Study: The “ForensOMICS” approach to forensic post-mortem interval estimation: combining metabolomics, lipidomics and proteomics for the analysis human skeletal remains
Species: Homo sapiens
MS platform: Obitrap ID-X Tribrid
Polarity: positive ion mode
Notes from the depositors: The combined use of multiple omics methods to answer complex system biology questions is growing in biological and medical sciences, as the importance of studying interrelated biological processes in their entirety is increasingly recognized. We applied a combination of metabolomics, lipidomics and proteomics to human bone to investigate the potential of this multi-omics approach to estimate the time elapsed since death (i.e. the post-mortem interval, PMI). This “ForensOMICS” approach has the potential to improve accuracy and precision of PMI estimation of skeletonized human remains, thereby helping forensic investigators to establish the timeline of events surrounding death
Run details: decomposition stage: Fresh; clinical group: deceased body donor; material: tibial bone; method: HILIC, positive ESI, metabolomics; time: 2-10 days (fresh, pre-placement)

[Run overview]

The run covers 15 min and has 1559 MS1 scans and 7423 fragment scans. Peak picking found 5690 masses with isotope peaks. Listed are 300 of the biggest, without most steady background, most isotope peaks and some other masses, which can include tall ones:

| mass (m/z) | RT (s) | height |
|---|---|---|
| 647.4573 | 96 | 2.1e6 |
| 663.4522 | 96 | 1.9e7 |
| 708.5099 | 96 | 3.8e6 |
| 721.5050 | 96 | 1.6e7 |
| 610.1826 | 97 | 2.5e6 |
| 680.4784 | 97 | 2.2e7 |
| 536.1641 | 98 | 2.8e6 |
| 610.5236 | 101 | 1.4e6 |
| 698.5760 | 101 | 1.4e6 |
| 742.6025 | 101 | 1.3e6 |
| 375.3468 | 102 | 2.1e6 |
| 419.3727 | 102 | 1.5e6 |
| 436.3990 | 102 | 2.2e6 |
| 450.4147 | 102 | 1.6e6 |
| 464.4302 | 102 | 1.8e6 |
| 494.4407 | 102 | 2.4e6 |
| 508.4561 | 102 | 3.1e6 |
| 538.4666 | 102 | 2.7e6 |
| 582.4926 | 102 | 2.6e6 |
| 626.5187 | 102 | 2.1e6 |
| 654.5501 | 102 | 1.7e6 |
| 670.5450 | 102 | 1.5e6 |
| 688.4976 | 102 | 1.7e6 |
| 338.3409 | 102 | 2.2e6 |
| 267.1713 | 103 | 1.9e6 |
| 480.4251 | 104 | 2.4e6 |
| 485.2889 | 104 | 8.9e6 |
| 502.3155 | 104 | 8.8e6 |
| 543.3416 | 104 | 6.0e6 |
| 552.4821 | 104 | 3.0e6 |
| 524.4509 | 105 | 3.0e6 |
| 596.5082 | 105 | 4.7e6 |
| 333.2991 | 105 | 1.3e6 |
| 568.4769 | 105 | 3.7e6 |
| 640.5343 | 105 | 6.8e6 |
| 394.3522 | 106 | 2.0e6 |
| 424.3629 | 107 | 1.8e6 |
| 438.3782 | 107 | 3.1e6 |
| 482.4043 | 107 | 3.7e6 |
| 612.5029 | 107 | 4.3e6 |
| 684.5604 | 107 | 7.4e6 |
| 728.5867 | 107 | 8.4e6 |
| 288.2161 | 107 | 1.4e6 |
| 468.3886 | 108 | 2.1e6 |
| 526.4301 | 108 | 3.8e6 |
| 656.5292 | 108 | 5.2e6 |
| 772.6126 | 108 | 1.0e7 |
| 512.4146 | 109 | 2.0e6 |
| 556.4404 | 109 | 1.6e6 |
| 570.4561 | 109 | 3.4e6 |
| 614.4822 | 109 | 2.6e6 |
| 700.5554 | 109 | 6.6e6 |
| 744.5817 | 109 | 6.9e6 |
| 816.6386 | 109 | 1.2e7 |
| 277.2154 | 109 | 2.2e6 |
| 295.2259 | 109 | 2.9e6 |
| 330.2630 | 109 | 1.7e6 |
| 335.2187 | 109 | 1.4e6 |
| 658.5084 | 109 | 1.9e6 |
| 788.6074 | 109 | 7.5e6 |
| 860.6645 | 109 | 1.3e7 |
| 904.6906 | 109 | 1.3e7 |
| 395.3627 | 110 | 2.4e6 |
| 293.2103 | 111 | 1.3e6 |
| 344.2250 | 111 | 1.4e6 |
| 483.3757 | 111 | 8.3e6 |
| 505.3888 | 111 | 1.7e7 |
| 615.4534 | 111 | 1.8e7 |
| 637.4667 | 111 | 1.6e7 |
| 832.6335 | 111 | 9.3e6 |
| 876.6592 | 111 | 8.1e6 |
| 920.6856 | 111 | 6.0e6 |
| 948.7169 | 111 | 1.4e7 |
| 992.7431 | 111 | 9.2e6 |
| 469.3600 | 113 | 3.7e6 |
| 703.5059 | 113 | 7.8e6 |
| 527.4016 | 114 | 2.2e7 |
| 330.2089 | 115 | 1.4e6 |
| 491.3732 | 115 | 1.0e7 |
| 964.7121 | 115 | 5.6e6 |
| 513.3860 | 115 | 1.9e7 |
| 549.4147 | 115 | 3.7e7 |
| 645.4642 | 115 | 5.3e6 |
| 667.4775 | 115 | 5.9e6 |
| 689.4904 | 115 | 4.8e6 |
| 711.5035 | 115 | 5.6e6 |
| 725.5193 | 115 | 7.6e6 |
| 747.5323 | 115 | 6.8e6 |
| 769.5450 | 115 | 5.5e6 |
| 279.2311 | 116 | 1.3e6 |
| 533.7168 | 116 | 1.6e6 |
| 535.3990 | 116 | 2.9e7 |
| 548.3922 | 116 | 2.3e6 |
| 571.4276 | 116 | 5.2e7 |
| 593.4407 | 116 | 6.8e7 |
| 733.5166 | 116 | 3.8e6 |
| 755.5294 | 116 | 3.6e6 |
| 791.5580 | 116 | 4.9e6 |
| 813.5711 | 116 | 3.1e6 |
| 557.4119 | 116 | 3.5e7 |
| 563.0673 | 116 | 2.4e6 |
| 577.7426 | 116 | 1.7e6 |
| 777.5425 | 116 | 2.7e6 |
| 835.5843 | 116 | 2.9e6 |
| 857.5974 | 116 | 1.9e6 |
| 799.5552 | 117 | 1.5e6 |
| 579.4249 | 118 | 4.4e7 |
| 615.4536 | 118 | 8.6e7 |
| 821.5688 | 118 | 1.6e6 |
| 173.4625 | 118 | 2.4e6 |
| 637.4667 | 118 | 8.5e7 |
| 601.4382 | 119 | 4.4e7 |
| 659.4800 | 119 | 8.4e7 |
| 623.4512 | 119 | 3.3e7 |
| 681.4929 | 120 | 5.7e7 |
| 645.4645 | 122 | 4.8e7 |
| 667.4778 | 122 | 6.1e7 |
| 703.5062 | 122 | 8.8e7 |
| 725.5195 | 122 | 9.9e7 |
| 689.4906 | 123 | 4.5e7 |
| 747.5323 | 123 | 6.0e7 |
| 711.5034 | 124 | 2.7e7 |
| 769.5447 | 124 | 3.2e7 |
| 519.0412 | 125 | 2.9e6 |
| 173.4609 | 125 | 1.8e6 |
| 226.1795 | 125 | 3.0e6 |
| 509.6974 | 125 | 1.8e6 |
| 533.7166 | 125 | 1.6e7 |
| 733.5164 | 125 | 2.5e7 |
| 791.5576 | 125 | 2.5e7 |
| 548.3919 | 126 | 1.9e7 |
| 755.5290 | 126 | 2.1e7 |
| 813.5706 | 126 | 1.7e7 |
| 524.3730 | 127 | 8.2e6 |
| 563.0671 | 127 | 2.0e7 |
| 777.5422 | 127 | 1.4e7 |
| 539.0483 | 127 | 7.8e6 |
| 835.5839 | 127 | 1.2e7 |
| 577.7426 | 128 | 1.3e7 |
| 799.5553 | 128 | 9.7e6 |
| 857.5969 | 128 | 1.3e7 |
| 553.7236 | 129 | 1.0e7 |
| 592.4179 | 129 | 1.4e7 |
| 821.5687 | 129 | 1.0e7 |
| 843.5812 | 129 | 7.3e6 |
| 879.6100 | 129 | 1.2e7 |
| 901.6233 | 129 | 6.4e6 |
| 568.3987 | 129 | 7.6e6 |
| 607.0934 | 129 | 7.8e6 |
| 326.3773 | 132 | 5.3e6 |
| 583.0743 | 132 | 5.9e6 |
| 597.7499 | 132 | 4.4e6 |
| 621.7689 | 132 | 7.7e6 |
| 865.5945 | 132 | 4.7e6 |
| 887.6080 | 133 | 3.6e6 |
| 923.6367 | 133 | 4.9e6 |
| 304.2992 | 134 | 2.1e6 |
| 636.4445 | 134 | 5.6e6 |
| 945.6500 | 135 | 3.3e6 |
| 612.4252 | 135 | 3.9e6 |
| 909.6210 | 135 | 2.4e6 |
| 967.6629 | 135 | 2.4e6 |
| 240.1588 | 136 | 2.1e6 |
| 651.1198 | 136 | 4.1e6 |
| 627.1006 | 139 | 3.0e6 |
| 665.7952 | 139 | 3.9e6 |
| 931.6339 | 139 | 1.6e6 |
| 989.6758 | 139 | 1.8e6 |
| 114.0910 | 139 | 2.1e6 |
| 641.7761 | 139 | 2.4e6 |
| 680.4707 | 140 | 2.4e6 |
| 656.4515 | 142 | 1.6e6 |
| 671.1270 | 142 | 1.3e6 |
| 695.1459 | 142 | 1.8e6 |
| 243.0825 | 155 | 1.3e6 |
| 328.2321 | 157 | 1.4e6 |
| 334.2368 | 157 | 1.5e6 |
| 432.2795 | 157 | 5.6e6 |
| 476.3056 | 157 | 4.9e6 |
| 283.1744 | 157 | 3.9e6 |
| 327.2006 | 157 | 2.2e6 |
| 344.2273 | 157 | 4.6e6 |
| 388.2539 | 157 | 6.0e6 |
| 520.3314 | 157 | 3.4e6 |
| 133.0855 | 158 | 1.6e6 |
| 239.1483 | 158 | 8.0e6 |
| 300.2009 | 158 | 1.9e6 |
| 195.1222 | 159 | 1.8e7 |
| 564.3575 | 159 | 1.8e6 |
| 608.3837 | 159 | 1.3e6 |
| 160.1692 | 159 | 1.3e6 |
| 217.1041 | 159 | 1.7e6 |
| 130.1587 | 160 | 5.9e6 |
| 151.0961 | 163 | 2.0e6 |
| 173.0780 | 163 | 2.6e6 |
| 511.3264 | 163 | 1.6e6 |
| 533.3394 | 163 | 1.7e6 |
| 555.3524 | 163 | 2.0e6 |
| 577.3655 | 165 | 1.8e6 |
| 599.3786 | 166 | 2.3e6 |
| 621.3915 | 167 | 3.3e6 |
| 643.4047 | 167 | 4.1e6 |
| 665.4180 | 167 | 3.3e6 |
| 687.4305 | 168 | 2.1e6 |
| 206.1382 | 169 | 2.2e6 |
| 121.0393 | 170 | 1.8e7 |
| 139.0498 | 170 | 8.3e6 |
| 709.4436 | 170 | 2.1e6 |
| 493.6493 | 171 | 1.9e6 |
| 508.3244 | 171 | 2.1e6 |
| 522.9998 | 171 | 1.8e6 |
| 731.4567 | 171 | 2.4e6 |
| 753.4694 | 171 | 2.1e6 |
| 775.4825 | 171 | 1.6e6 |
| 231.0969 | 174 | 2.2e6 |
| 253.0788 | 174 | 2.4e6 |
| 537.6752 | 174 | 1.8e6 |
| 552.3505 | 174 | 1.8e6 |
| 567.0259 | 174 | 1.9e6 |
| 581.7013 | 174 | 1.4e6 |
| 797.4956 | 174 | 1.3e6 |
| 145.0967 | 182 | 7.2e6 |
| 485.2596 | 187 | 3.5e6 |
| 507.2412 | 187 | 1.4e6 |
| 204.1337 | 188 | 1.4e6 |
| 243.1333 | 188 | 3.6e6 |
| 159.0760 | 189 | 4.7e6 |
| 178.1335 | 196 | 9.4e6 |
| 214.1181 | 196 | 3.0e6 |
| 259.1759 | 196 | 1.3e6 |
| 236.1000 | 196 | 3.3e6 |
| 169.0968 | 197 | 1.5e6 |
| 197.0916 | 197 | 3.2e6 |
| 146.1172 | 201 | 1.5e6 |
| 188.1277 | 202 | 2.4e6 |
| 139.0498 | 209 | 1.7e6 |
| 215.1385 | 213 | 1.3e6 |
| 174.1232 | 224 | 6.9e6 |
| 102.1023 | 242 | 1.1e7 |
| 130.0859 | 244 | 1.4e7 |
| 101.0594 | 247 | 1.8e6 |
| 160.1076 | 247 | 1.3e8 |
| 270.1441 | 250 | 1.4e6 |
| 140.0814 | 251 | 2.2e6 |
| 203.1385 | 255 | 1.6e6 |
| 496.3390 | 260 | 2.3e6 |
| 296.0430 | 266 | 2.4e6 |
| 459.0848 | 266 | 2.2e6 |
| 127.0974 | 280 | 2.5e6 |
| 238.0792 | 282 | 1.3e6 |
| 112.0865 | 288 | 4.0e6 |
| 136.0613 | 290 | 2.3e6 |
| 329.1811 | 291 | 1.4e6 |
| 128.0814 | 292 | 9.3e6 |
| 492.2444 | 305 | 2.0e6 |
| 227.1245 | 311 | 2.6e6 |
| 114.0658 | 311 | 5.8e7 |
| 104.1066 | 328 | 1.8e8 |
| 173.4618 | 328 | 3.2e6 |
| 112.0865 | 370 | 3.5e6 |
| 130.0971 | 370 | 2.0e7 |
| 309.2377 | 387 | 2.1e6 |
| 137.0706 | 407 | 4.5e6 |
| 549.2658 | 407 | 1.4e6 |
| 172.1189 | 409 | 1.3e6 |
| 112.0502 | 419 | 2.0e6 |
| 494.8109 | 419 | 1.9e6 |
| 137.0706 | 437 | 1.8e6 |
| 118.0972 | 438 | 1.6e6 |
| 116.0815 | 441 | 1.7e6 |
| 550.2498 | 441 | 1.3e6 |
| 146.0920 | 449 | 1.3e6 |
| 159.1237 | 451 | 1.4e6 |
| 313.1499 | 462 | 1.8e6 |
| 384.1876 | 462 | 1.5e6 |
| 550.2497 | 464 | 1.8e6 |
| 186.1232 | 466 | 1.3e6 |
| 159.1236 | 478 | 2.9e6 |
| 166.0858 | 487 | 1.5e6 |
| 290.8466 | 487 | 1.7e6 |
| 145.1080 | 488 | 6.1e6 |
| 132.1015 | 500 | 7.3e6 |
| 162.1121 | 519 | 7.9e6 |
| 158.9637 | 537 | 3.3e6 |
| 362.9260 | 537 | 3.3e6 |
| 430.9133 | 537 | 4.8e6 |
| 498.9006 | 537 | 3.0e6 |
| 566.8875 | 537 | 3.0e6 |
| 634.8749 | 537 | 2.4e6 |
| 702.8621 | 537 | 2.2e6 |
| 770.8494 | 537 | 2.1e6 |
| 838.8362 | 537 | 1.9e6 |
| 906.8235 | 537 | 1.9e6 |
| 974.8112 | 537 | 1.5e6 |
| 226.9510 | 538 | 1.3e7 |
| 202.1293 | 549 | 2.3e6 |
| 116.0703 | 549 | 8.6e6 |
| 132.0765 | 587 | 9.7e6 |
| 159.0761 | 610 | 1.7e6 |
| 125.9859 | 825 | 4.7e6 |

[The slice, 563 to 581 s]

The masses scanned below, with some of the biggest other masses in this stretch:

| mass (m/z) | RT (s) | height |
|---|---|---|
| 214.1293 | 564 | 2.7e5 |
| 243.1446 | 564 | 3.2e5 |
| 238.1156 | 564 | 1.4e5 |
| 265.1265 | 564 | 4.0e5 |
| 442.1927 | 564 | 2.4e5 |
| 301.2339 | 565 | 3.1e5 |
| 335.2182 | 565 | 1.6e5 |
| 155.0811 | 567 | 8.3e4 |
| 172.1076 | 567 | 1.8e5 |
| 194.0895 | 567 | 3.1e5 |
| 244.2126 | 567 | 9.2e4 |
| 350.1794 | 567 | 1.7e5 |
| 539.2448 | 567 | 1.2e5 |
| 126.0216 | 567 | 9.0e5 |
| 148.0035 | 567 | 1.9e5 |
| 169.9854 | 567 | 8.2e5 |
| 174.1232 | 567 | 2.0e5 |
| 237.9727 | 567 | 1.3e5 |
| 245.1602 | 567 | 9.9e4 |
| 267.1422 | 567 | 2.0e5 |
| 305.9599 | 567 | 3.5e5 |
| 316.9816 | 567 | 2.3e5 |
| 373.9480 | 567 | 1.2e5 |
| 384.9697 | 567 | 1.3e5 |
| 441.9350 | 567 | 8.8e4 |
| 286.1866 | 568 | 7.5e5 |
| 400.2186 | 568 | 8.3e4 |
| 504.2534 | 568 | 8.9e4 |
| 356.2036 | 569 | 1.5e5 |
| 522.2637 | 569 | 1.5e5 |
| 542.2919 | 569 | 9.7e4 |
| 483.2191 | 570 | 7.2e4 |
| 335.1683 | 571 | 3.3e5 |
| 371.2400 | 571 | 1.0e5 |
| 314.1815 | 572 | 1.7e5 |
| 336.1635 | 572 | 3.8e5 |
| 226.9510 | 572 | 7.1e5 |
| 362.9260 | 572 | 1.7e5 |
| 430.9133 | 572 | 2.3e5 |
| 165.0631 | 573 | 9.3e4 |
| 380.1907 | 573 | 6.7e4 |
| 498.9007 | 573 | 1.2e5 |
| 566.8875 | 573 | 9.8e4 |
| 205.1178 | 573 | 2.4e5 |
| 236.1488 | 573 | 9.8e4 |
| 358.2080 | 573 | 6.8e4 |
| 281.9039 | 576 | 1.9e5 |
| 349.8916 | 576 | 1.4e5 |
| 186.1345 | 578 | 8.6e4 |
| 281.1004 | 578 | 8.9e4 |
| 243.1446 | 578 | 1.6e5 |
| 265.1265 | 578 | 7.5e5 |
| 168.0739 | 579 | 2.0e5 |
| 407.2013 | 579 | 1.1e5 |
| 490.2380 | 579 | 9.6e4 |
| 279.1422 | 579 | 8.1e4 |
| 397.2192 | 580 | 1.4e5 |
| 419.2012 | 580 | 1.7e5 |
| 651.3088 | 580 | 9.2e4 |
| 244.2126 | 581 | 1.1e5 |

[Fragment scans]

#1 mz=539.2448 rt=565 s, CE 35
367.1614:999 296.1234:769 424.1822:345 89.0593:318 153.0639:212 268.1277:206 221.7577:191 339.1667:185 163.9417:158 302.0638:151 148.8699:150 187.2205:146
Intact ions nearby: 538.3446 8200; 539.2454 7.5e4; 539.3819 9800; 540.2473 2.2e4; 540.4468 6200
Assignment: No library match. No formula scored well.

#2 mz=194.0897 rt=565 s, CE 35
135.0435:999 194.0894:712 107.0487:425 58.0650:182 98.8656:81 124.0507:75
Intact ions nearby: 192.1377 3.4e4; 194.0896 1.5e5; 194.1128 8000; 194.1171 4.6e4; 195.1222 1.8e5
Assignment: Tentative composition C7H13N3NaO2+.

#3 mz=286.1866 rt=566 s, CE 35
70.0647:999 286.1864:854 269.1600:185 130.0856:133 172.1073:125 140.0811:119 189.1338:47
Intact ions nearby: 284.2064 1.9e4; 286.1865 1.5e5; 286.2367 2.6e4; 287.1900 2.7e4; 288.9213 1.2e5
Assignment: Ion C12H24N5O3+, likely [M+H]+ of C12H23N5O3; structure open. Class: Carboxylic acids and derivatives.

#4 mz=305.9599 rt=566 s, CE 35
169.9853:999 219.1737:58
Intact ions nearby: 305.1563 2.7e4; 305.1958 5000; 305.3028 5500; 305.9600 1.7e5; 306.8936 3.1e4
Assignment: Likely inorganic or metal-containing ion.

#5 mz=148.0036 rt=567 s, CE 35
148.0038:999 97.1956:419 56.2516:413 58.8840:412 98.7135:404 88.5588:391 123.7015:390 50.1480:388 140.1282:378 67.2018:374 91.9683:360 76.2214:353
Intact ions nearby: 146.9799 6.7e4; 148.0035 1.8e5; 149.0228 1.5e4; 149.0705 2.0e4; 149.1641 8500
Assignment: The ion is C2H7NNaO3S+. This ion alone may not settle the call. Much of the strong signal is not assigned to this ion.

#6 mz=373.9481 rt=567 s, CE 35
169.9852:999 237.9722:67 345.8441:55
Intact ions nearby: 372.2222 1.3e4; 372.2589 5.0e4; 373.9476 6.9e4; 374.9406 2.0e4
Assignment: Likely inorganic or metal-containing ion.

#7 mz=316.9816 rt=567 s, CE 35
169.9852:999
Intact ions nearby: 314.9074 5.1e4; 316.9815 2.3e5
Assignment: Likely inorganic or metal-containing ion.

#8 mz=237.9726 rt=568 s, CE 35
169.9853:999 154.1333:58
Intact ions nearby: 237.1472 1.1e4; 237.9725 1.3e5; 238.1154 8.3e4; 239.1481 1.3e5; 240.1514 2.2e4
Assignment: Likely inorganic or metal-containing ion.

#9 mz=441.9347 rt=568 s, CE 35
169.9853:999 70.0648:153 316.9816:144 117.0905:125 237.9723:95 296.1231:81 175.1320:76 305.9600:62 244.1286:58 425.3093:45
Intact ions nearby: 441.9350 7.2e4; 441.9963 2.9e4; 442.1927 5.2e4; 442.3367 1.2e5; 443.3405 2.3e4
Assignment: Likely inorganic or metal-containing ion. The spectrum may be mixed.

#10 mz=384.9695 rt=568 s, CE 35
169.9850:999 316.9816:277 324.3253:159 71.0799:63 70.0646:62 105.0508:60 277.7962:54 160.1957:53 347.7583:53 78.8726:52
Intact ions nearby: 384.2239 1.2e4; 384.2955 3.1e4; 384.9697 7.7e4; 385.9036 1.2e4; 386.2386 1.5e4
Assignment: Likely inorganic or metal-containing ion.

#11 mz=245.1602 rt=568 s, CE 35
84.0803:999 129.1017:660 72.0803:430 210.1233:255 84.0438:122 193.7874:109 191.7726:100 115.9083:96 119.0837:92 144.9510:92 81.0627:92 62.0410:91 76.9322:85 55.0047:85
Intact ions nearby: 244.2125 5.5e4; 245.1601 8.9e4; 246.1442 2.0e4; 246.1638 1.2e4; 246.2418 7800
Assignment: Tentative composition C10H21N4O3+. Class: Carboxylic acids and derivatives.
Structure candidates for C10H20N4O3 [M+H]+, most likely first:
  7% NCCCCC(N)C(=O)NC(C=O)CC(N)=O (in silico)
  6% 2,6-diamino-N-[2-oxo-2-(2-oxoethylamino)ethyl]hexanamide, NCCCCC(N)C(=O)NCC(=O)NCC=O
  87% something else

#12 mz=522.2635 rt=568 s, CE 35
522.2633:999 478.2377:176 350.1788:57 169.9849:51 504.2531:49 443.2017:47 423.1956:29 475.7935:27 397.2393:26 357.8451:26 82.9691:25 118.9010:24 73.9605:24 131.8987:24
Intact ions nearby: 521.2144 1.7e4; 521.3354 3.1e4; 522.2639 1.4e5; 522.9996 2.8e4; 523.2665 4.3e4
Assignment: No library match. Tentative formulas, best first: C22H40N3O11+, score 0.09. Mass differences fit H2O to 504.2531.

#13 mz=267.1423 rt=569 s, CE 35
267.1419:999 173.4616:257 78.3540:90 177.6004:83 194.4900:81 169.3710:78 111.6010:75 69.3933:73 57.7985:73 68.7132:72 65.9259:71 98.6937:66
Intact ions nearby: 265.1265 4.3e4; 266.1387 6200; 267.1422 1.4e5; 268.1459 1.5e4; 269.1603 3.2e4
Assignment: Tentative composition C10H20N4NaO3+. This ion alone may not settle the call.

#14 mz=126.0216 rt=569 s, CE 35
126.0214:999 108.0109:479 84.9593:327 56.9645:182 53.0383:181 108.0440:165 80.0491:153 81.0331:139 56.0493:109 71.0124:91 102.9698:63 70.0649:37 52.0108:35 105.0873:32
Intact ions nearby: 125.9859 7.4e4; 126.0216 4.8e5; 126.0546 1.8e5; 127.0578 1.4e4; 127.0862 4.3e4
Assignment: Likely Taurine, NCCS(=O)(=O)O (C2H7NO3S, [M+H]+).

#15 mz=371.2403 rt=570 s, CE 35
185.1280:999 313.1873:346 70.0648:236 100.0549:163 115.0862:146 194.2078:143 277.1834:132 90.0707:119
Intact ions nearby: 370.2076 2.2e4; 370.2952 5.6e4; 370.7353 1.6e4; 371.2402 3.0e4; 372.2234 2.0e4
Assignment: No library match. No formula scored well. The spectrum may be mixed.

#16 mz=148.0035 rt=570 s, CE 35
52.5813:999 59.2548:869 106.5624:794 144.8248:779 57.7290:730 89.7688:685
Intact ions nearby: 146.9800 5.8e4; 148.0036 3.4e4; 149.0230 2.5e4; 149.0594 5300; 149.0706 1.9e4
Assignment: Comes out with scan 14, and the two masses fit one molecule, C2H7NO3S, as [M+H]+ there and [M+Na]+ here. That would make the ion C2H7NNaO3S+.

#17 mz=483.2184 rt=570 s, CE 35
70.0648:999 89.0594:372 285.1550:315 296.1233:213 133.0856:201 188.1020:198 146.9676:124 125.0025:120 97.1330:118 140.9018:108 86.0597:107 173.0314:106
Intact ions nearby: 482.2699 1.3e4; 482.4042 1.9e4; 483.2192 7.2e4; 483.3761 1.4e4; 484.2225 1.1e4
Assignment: Tentative composition C20H31N6O8+. This ion alone may not settle the call.

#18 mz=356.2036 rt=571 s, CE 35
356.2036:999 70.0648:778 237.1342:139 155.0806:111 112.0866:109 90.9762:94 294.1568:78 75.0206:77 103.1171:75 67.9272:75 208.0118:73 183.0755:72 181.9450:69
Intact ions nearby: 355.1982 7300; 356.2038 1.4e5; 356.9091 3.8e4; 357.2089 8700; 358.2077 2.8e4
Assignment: Tentative composition C14H26N7O4+.
Structure candidates for C14H25N7O4 [M+H]+, most likely first:
  8% N=C(N)NCCCC(NC(=O)C1CCCN1C=O)C(=O)NCC(N)=O (in silico)
  5% N=C(N)NCCCC(NC(=O)C1CCCN1C(=O)CNC=O)C(N)=O (in silico)
  87% something else

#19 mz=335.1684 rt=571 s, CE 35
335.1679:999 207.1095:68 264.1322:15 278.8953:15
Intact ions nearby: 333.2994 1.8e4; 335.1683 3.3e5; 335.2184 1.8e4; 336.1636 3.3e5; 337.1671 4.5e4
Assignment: Tentative composition C14H24N4NaO4+. This scan alone may not settle the call.

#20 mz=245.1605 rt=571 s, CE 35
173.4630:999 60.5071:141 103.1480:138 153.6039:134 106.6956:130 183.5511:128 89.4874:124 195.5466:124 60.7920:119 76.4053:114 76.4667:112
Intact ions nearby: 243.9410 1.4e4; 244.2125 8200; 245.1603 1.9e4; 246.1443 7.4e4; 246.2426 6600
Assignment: Tentative composition C10H21N4O3+. This scan alone may not settle the call. Much of the strong signal is not assigned to this ion.

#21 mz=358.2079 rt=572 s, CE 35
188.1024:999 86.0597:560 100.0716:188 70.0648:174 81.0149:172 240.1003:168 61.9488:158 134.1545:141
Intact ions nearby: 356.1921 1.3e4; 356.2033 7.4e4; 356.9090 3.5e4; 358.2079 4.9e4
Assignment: Tentative composition C15H28N5O5+. This scan alone may not settle the call.

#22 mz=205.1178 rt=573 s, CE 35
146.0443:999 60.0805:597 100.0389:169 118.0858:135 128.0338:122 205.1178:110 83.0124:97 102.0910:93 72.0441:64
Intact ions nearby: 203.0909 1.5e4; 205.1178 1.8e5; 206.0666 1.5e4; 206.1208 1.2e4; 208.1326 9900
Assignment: The ion is C8H17N2O4+.

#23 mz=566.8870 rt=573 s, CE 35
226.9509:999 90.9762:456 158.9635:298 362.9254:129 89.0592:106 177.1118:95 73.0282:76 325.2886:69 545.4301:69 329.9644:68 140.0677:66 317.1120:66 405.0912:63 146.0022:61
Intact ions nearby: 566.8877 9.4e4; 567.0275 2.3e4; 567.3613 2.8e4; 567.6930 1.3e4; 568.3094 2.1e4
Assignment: Likely salt cluster ion.

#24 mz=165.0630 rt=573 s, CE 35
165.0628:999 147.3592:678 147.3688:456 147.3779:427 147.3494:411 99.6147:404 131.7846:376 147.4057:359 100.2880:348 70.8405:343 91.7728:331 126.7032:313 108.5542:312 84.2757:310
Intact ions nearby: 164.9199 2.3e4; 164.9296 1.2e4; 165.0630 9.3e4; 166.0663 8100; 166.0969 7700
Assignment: Tentative composition C6H10N2NaO2+. This scan alone may not settle the call. Much of the strong signal is not assigned to this ion.

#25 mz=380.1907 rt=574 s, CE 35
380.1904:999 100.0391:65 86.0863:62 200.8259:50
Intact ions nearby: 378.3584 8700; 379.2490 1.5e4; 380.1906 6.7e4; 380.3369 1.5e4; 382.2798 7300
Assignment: Tentative composition C15H27N5NaO5+. This ion alone may not settle the call.

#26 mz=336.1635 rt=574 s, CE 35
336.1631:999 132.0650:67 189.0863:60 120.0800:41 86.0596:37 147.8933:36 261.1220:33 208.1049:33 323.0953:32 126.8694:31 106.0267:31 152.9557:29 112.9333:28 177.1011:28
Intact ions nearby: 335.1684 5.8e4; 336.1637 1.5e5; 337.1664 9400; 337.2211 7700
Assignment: Ion C13H23N5NaO4+, likely [M+Na]+ of C13H23N5O4; structure open. This ion alone may not settle the call.

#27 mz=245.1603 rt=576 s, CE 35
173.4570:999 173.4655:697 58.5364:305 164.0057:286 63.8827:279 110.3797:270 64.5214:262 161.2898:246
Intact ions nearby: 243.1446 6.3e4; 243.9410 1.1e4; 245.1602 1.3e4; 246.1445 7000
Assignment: Tentative composition C10H21N4O3+. This scan alone may not settle the call. Much of the strong signal is not assigned to this ion.

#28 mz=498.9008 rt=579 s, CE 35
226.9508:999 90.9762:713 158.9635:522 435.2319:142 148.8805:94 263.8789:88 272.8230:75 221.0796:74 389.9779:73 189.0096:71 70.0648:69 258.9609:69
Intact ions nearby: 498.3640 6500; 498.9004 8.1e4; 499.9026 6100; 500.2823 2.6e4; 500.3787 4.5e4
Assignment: Likely salt cluster ion.

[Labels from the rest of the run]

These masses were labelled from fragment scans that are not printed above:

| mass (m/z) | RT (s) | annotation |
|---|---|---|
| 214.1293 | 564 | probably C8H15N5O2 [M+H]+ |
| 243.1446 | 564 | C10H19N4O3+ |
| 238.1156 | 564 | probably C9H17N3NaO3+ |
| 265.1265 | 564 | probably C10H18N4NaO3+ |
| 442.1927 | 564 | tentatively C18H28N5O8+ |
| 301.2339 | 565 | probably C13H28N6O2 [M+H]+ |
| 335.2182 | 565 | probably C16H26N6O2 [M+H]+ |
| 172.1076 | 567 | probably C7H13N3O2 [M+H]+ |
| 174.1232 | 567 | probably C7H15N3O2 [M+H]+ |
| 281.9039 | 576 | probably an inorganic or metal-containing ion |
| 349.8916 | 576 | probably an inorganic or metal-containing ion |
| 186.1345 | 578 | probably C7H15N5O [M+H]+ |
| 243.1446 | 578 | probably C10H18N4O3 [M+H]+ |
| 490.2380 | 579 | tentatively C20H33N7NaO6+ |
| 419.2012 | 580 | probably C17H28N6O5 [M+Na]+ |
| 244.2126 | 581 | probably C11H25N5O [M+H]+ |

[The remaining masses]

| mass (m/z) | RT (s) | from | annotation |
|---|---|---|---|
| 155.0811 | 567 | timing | probably [M+H-NH3]+ of the molecule that gives 172.1076 (C7H13N3O2) |
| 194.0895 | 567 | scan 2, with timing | probably [M+Na]+ of the molecule that gives 172.1076 (C7H13N3O2) |
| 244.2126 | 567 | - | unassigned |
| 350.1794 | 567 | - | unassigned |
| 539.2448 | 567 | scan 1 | unassigned |
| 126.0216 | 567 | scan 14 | likely Taurine, C2H7NO3S [M+H]+ |
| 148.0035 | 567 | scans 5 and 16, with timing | probably [M+Na]+ of the molecule that gives 126.0216 (likely Taurine) |
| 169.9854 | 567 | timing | probably [M+2Na-H]+ of the molecule that gives 126.0216 (likely Taurine) |
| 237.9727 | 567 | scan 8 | probably an inorganic or metal-containing ion |
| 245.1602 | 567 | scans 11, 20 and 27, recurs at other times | tentatively C10H21N4O3+ (perhaps background, or a peak's tail) |
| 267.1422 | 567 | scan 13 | tentatively C10H20N4NaO3+ |
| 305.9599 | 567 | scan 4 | probably an inorganic or metal-containing ion |
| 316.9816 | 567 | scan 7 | probably an inorganic or metal-containing ion |
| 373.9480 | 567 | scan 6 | probably an inorganic or metal-containing ion |
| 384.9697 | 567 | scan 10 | probably an inorganic or metal-containing ion |
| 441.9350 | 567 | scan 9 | probably an inorganic or metal-containing ion |
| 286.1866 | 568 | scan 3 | probably C12H23N5O3 [M+H]+ |
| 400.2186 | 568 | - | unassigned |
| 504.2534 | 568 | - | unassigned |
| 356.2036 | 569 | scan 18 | tentatively C14H26N7O4+ |
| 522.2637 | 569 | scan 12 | unassigned |
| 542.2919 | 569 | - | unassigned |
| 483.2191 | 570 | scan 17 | tentatively C20H31N6O8+ |
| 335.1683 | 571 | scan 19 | tentatively C14H24N4NaO4+ |
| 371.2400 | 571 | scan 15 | unassigned |
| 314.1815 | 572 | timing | probably [M+H]+ of the molecule that gives 336.1635 (C13H23N5O4) |
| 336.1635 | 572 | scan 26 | probably C13H23N5O4 [M+Na]+ |
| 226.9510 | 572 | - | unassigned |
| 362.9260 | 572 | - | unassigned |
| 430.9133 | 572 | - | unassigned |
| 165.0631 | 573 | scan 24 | tentatively C6H10N2NaO2+ (the spectrum may be mixed) |
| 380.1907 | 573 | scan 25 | tentatively C15H27N5NaO5+ |
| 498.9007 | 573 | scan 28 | probably a salt cluster ion |
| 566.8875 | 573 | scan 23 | probably a salt cluster ion |
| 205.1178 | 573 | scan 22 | C8H17N2O4+ |
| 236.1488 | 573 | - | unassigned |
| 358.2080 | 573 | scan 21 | tentatively C15H28N5O5+ |
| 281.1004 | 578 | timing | probably [M+K]+ of the molecule that gives 243.1446 (C10H18N4O3) |
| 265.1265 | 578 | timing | probably [M+Na]+ of the molecule that gives 243.1446 (C10H18N4O3) |
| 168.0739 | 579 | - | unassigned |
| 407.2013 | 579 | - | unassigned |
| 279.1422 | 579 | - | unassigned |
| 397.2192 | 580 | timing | probably [M+H]+ of the molecule that gives 419.2012 (C17H28N6O5) |
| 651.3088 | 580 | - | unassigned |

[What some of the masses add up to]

- At 567 s, 3 masses probably come from one molecule, C7H13N3O2: 172.1076 [M+H]+, 194.0895 [M+Na]+ and 155.0811 [M+H-NH3]+.
- At 567 s, 3 masses probably come from one molecule, likely Taurine (C2H7NO3S): 126.0216 [M+H]+, 148.0035 [M+Na]+ and 169.9854 [M+2Na-H]+.
- At 572 s, 2 masses probably come from one molecule, C13H23N5O4: 336.1635 [M+Na]+ and 314.1815 [M+H]+.
- At 578 s, 3 masses probably come from one molecule, C10H18N4O3: 243.1446 [M+H]+, 265.1265 [M+Na]+ and 281.1004 [M+K]+.
- At 580 s, 2 masses probably come from one molecule, C17H28N6O5: 419.2012 [M+Na]+ and 397.2192 [M+H]+.